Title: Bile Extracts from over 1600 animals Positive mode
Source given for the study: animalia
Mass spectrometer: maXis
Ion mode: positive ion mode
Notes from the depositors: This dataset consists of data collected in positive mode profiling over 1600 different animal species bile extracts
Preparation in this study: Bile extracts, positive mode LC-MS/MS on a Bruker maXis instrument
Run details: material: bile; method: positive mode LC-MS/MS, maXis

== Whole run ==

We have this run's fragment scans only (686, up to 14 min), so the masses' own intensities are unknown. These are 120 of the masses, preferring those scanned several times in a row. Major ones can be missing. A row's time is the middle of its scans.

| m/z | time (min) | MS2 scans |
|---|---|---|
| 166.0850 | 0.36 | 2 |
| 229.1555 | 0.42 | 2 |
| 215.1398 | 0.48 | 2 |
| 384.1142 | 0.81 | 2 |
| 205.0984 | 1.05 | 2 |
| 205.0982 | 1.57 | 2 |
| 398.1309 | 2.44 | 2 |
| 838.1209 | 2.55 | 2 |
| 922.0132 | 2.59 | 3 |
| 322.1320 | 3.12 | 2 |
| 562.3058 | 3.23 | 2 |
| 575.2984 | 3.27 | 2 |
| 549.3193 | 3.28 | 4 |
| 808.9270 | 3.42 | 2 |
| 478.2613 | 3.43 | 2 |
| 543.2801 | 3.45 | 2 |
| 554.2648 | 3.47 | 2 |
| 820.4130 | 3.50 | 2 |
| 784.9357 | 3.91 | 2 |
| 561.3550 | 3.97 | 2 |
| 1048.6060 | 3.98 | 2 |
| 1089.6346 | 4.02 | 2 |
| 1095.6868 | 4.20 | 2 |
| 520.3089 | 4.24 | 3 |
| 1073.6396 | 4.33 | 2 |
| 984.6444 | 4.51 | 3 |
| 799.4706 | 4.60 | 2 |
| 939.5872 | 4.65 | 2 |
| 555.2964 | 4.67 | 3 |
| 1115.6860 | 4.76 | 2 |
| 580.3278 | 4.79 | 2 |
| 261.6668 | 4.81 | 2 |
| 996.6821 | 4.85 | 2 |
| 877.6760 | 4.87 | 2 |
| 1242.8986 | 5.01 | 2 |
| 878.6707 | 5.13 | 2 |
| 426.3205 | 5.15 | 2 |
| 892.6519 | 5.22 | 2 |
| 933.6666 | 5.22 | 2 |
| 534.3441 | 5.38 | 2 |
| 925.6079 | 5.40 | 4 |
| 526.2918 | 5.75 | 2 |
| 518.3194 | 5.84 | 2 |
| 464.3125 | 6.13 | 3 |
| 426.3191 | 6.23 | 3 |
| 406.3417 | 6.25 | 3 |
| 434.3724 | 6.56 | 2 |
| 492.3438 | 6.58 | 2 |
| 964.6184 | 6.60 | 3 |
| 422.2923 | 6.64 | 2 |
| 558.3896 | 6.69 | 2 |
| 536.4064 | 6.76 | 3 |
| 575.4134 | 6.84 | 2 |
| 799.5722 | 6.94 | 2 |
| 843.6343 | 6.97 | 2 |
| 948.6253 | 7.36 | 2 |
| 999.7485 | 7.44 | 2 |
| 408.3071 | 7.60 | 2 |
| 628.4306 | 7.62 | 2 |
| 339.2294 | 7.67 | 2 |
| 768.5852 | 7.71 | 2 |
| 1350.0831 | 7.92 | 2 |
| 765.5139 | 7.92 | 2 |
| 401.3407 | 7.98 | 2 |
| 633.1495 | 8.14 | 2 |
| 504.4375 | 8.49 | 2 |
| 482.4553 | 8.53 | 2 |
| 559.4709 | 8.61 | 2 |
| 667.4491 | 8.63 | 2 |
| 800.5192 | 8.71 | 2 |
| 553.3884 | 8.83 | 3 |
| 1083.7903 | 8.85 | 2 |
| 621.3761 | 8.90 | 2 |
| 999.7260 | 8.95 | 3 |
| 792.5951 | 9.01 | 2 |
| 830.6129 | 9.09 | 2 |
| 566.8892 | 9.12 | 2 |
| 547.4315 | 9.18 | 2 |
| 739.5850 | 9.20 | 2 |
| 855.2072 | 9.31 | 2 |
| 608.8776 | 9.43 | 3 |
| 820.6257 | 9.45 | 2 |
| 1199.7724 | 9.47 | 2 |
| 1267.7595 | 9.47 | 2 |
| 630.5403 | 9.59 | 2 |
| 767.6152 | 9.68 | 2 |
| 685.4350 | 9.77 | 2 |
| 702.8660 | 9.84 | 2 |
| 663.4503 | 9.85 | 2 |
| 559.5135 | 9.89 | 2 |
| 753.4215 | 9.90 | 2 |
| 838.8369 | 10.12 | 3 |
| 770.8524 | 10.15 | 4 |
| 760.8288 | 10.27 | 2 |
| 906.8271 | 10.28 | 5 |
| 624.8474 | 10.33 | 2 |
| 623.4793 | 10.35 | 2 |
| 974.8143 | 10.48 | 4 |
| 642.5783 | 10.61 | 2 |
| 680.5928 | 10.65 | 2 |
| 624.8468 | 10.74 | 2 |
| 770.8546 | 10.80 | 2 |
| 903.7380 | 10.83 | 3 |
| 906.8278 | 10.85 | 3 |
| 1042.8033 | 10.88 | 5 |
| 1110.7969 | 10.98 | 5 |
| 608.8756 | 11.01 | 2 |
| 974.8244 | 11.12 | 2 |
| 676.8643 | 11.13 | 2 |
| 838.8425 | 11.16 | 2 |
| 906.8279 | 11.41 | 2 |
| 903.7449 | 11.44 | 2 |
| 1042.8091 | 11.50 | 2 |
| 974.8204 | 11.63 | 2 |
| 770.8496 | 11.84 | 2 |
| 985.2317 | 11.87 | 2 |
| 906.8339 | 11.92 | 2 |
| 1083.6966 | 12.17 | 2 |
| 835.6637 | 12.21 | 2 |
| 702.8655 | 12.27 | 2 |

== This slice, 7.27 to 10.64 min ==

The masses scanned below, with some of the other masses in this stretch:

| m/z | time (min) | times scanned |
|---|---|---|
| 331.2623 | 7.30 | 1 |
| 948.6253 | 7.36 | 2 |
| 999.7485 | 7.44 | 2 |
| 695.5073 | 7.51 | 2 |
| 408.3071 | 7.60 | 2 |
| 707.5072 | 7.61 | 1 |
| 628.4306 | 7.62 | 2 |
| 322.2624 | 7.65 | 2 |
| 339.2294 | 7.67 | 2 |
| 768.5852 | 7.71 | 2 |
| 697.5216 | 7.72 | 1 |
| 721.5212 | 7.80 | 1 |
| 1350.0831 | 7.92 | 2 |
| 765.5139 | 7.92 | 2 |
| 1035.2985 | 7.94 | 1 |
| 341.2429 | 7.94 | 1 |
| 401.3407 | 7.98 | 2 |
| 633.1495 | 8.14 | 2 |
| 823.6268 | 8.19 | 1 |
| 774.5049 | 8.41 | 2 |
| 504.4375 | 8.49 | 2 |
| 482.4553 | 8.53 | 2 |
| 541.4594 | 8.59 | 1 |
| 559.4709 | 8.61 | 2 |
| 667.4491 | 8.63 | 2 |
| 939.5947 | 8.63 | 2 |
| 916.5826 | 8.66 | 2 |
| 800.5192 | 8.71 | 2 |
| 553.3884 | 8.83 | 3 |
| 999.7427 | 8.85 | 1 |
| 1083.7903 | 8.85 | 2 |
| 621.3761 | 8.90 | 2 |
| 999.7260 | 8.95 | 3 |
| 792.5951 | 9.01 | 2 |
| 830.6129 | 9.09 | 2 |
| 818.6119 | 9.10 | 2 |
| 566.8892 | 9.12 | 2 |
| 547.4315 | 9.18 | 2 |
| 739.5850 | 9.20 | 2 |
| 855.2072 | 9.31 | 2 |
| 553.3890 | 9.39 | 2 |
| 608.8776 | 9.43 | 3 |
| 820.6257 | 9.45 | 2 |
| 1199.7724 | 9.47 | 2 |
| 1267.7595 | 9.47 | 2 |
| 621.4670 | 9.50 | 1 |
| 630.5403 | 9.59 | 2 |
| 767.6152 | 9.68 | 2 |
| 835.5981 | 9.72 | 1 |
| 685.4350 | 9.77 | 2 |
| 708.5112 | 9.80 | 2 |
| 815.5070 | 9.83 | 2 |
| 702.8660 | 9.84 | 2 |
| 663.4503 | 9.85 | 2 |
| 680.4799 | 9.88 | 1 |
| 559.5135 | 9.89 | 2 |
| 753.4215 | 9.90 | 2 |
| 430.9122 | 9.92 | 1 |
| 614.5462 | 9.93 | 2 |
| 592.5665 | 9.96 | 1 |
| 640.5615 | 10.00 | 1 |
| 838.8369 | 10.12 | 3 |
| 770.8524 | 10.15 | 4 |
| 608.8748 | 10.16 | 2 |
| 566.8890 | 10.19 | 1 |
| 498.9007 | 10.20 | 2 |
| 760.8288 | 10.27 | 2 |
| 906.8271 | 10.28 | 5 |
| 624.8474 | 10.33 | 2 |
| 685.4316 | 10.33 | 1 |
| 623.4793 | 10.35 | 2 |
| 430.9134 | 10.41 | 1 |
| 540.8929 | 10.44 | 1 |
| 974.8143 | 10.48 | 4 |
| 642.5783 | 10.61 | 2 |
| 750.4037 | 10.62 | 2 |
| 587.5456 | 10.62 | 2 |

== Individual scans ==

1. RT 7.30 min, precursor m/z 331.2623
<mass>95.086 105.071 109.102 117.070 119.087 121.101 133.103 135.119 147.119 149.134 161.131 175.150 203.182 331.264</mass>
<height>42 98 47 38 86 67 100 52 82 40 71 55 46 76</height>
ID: Composition C22H35O2+; not identified further. Estimated probability 1.00.
Peaks: 95.086 C7H11+ | 105.071 C8H9+ | 109.102 C8H13+ | 117.070 C9H9+ | 119.087 C9H11+ | 121.101 C9H13+ | 133.103 C10H13+ (loss of C12H22O2) | 147.119 C11H15+ (loss of C11H20O2) | 149.134 C11H17+ (loss of C11H18O2) | 175.150 C13H19+ (loss of C9H16O2) | 203.182 C15H23+ (loss of C7H12O2) | 331.264 C22H35O2+ precursor

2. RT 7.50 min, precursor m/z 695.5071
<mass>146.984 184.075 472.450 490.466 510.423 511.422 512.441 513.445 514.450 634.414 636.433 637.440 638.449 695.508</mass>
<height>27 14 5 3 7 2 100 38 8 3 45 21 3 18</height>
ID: Likely formula C37H73N2O6P ([M+Na]+, ion C37H73N2NaO6P+). Estimated probability 0.97. Class: Sphingolipids.
Peaks: 636.433 C34H64NNaO6P+ (loss of C3H9N) | 695.508 C37H73N2NaO6P+ precursor

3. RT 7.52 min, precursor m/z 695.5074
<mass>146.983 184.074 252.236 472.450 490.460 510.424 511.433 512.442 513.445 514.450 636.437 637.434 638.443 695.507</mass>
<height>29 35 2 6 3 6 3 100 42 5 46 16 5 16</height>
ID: Likely formula C37H73N2O6P ([M+Na]+, ion C37H73N2NaO6P+). Estimated probability 0.97.
Peaks: 146.983 C2H5NaO4P+ | 636.437 C34H64NNaO6P+ (loss of C3H9N) | 637.434 C33H63N2NaO6P+ (loss of C4H10) | 695.507 C37H73N2NaO6P+ precursor

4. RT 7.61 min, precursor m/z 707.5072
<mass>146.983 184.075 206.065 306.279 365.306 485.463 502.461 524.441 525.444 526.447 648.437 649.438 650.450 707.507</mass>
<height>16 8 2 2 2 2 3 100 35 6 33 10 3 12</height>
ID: [M+Na]+ of SM 33:3;O2, C38H73N2O6P. Estimated probability 0.92.
Peaks: 146.983 C2H5NaO4P+ | 648.437 C35H64NNaO6P+ (loss of C3H9N) | 707.507 C38H73N2NaO6P+ precursor

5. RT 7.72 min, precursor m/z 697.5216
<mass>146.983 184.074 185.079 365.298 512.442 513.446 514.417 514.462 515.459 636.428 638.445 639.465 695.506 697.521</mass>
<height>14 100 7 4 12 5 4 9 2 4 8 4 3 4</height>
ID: Composition C37H75N2NaO6P+; not identified further. Estimated probability 0.95.
Peaks: 146.983 C2H5NaO4P+ | 697.521 C37H75N2NaO6P+ precursor

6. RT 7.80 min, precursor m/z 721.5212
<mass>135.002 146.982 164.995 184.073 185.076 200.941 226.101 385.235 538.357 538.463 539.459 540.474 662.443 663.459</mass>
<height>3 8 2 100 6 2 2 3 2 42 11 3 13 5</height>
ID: Composition C39H75N2NaO6P+; not identified further. Estimated probability 0.98.

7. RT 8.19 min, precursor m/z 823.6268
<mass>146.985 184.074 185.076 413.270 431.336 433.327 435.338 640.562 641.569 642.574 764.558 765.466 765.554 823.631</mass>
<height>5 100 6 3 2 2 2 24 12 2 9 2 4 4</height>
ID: Likely formula C47H87N2O7P ([M+H]+, ion C47H88N2O7P+). Estimated probability 0.73.
Peaks: 146.985 C4H4O4P+ | 184.074 C5H15NO4P+ | 764.558 C44H79NO7P+ (loss of C3H9N) | 765.554 C43H78N2O7P+ (loss of C4H10) | 823.631 C47H88N2O7P+ precursor

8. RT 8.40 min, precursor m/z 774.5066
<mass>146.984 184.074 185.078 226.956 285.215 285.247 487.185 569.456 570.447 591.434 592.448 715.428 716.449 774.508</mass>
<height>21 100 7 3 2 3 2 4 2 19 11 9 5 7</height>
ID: Composition C42H74NNaO8P+; not identified further. Estimated probability 0.98. Class: Glycerophospholipids.
Peaks: 715.428 C39H65NaO8P+ (loss of C3H9N) | 774.508 C42H74NNaO8P+ precursor

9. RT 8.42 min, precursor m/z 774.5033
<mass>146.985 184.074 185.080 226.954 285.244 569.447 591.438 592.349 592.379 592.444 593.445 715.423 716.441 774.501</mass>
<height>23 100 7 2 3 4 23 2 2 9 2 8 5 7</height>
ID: Composition C42H74NNaO8P+; not identified further. Estimated probability 0.94. Class: Glycerophospholipids. This scan alone may not settle the call.
Peaks: 146.985 C4H4O4P+ | 774.501 C42H74NNaO8P+ precursor

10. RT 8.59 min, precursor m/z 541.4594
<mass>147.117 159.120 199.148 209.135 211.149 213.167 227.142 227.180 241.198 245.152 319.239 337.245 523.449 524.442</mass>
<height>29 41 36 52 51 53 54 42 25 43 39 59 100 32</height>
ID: Best ion formula, uncertain: C36H61O3+. This ion alone may not settle the call. Estimated probability 0.83.
Peaks: 147.117 C11H15+ | 199.148 C15H19+ | 209.135 C16H17+ | 211.149 C16H19+ | 213.167 C16H21+ | 227.142 C16H19O+ | 227.180 C17H23+ | 241.198 C18H25+ | 523.449 C36H59O2+ (loss of H2O)

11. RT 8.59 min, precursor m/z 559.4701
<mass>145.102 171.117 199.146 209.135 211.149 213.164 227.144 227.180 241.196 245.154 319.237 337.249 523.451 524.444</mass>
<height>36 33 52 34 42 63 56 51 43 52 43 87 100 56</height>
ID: Best ion formula, uncertain: C36H63O4+. This scan alone may not settle the call. Estimated probability 0.87.
Peaks: 145.102 C11H13+ | 171.117 C13H15+ | 209.135 C16H17+ | 211.149 C16H19+ | 213.164 C16H21+ | 227.144 C16H19O+ | 227.180 C17H23+ | 241.196 C18H25+ | 245.154 C16H21O2+ | 523.451 C36H59O2+ (loss of 2 H2O)

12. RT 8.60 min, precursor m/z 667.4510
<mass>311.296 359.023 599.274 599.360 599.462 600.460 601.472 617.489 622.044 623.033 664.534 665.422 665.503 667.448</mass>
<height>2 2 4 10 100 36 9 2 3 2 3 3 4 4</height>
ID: Best ion formula, uncertain: C39H64NaO7+. This ion alone may not settle the call. Estimated probability 0.71.

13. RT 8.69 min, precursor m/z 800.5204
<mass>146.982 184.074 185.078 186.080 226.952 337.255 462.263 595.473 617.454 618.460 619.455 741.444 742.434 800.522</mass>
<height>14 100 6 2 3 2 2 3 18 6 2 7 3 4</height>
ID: Composition C44H76NNaO8P+; not identified further. Estimated probability 0.98. Class: Glycerophospholipids.
Peaks: 146.982 C2H5NaO4P+ | 741.444 C41H67NaO8P+ (loss of C3H9N) | 800.522 C44H76NNaO8P+ precursor

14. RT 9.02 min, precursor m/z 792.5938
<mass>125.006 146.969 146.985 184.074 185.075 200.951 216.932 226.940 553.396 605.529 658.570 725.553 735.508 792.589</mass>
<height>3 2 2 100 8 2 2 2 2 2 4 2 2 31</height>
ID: Level 3: PC O-38:6 | C46H82NO7P | [M+H]+. Sum composition; the individual chains are not resolved.
Peaks: 184.074 C5H15NO4P+ | 792.589 C46H83NO7P+ precursor

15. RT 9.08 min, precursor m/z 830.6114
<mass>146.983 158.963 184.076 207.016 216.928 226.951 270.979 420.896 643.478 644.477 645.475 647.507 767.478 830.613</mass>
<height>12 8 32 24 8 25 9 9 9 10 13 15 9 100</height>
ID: No confident formula. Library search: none.

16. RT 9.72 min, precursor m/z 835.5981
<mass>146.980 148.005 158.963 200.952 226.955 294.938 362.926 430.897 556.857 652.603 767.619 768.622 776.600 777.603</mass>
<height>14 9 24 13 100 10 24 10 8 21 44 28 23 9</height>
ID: Best ion formula, uncertain: C48H85NO8P+. The selected precursor is its M+1 isotope peak.

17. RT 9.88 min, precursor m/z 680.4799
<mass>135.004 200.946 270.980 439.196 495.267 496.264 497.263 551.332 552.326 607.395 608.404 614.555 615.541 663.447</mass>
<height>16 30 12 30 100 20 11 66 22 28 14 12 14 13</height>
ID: Best ion formula, uncertain: C42H67NO4P+. Estimated probability 0.56. Class: Organic phosphoric acids and derivatives.
Peaks: 495.267 C30H40O4P+ (loss of C12H27N) | 496.264 C29H39NO4P+ (loss of C13H28) | 551.332 C34H48O4P+ (loss of C8H19N) | 552.326 C33H47NO4P+ (loss of C9H20) | 607.395 C38H56O4P+ (loss of C4H11N)

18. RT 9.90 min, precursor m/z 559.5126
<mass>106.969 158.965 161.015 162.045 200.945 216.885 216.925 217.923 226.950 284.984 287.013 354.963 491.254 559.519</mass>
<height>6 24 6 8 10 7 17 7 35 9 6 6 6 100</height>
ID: Reads as inorganic or metal-containing ion. This scan alone may not settle the call. Estimated probability 0.61.

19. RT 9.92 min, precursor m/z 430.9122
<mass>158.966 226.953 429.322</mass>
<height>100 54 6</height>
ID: Reads as salt cluster ion. Estimated probability 0.80.

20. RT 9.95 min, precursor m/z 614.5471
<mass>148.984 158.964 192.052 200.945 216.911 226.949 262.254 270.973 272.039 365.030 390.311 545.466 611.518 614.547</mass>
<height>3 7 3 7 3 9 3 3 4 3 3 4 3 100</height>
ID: Best ion formula, uncertain: C38H73NNaO3+. This ion alone may not settle the call.

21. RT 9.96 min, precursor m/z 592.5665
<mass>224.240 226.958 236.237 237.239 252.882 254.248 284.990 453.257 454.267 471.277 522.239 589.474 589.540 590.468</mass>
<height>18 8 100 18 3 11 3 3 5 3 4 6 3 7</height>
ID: Likely the lipid Cer 38:2;O2 (C38H73NO3, [M+H]+). Estimated probability 0.80.
Peaks: 224.240 C15H30N+ | 236.237 C16H30N+ | 254.248 C16H32NO+

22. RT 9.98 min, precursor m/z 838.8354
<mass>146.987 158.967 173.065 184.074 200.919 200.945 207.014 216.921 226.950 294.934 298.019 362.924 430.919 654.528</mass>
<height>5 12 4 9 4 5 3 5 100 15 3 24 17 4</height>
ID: Reads as salt cluster ion. Estimated probability 0.89.

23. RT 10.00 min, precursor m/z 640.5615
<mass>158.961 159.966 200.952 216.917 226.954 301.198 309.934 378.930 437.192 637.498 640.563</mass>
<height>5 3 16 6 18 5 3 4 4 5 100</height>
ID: Best ion formula, uncertain: C40H75NNaO3+. This ion alone may not settle the call.

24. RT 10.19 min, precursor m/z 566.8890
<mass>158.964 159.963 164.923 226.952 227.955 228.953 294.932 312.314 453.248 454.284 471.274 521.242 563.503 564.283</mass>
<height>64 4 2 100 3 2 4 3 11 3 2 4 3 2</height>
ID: Reads as salt cluster ion. Estimated probability 0.80.

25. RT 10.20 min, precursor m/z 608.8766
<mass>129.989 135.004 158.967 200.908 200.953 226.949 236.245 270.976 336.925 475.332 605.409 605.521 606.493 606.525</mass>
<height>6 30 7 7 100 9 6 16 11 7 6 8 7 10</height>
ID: Reads as inorganic or metal-containing ion. Estimated probability 0.80.

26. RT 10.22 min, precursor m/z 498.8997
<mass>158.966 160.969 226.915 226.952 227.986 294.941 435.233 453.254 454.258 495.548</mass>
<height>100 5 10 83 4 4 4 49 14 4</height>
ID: Reads as salt cluster ion. This scan alone may not settle the call. Estimated probability 0.78.

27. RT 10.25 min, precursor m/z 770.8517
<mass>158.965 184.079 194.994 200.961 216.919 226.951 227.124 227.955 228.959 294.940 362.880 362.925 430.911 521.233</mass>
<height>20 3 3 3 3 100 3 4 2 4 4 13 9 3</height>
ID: Reads as salt cluster ion. Estimated probability 0.90.

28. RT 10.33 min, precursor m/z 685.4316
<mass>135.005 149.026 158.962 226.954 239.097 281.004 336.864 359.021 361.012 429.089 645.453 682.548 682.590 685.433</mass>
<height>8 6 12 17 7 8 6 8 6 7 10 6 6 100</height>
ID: Reads as siloxane background ion. This scan alone may not settle the call. Estimated probability 0.93.

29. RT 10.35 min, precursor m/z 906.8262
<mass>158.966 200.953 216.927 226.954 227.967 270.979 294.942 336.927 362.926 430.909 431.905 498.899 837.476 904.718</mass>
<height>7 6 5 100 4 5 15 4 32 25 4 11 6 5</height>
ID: Reads as salt cluster ion. Estimated probability 0.90.

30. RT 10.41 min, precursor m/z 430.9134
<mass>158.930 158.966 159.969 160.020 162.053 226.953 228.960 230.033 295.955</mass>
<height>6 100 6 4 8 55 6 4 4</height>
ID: Reads as salt cluster ion. Estimated probability 0.80.

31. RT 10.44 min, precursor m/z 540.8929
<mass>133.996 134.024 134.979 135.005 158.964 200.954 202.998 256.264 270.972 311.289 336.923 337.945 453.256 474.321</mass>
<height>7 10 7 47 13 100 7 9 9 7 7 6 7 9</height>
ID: Reads as inorganic or metal-containing ion. Estimated probability 0.80.

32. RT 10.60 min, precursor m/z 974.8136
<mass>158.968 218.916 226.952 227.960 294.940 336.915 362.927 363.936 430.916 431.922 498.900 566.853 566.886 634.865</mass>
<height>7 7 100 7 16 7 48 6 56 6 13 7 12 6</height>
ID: Best ion formula, uncertain: C63H108NO6+. This scan alone may not settle the call. Much of the strong signal is not assigned to this ion.

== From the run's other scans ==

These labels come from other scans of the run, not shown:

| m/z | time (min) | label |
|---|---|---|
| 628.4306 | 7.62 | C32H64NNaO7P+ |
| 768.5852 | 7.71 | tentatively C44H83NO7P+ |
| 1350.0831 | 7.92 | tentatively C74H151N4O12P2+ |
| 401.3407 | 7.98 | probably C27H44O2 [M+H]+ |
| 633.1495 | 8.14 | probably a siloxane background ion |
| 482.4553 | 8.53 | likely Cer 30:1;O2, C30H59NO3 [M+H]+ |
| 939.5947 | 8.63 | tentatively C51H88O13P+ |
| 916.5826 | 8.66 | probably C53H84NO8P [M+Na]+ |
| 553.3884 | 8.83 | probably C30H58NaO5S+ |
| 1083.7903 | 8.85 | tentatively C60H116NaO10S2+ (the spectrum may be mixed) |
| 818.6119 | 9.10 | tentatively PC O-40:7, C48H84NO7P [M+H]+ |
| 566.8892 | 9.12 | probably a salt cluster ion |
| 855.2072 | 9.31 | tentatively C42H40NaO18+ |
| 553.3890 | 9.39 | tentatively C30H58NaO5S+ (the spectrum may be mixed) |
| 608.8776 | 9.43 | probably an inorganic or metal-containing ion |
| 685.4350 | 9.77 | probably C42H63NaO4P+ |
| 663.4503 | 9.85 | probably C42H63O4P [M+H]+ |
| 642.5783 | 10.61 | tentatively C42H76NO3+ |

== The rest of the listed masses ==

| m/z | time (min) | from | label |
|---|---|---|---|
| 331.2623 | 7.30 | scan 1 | C22H35O2+ |
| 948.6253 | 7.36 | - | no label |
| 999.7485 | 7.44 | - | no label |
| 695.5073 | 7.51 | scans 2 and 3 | probably C37H73N2O6P [M+Na]+ |
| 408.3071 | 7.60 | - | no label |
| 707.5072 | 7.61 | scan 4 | SM 33:3;O2, C38H73N2O6P [M+Na]+ |
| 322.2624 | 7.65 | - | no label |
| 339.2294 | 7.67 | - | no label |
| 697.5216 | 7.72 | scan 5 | C37H75N2NaO6P+ |
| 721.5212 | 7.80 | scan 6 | C39H75N2NaO6P+ |
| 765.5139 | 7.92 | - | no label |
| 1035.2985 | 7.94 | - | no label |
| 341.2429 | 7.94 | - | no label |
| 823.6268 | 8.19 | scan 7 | probably C47H87N2O7P [M+H]+ |
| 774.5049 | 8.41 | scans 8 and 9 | C42H74NNaO8P+ |
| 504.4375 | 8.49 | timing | probably [M+Na]+ of the molecule that gives 482.4553 (likely Cer 30:1;O2) |
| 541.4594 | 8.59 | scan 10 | tentatively C36H61O3+ |
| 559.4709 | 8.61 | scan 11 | tentatively C36H63O4+ |
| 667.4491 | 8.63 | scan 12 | tentatively C39H64NaO7+ |
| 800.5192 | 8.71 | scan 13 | C44H76NNaO8P+ |
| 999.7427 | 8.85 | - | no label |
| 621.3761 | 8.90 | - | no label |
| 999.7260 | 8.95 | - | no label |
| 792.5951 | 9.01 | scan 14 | PC O-38:6, C46H82NO7P [M+H]+ |
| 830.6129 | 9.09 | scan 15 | no label |
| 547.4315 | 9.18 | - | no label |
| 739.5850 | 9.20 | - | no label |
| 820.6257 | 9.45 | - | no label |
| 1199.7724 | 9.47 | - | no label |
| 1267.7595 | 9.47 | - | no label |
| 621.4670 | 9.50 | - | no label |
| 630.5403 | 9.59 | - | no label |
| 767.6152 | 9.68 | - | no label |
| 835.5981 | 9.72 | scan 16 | perhaps an isotope peak of C48H85NO8P+ |
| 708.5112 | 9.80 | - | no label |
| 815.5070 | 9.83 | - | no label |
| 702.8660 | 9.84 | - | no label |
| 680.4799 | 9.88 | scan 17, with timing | probably [M+NH4]+ of the molecule that gives 663.4503 (C42H63O4P) |
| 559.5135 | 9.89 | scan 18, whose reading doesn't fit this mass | no label |
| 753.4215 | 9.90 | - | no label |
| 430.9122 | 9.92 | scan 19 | probably a salt cluster ion |
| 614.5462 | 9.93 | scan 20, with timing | probably [M+Na]+ of the molecule that gives 592.5665 (likely Cer 38:2;O2) |
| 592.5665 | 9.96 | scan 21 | likely Cer 38:2;O2, C38H73NO3 [M+H]+ |
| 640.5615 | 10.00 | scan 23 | tentatively C40H75NNaO3+ |
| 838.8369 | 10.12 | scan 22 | probably a salt cluster ion |
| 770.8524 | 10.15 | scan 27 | probably a salt cluster ion |
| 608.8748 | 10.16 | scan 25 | probably an inorganic or metal-containing ion |
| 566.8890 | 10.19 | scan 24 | probably a salt cluster ion |
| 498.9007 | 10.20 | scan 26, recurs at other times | probably a salt cluster ion (perhaps background, or a peak's tail) |
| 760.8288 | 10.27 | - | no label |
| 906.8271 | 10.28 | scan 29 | probably a salt cluster ion |
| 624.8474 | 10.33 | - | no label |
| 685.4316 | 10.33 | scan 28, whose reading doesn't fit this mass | no label |
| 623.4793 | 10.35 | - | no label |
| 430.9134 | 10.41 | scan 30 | probably a salt cluster ion |
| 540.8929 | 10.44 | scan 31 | probably an inorganic or metal-containing ion |
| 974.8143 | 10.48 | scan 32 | tentatively C63H108NO6+ (the spectrum may be mixed) |
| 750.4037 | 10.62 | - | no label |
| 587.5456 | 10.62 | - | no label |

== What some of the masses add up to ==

- At 8.53 min, 2 masses probably come from one molecule, likely Cer 30:1;O2 (C30H59NO3): 482.4553 [M+H]+ and 504.4375 [M+Na]+.
- At 9.85 min, 2 masses probably come from one molecule, C42H63O4P: 663.4503 [M+H]+ and 680.4799 [M+NH4]+.
- At 9.96 min, 2 masses probably come from one molecule, likely Cer 38:2;O2 (C38H73NO3): 592.5665 [M+H]+ and 614.5462 [M+Na]+.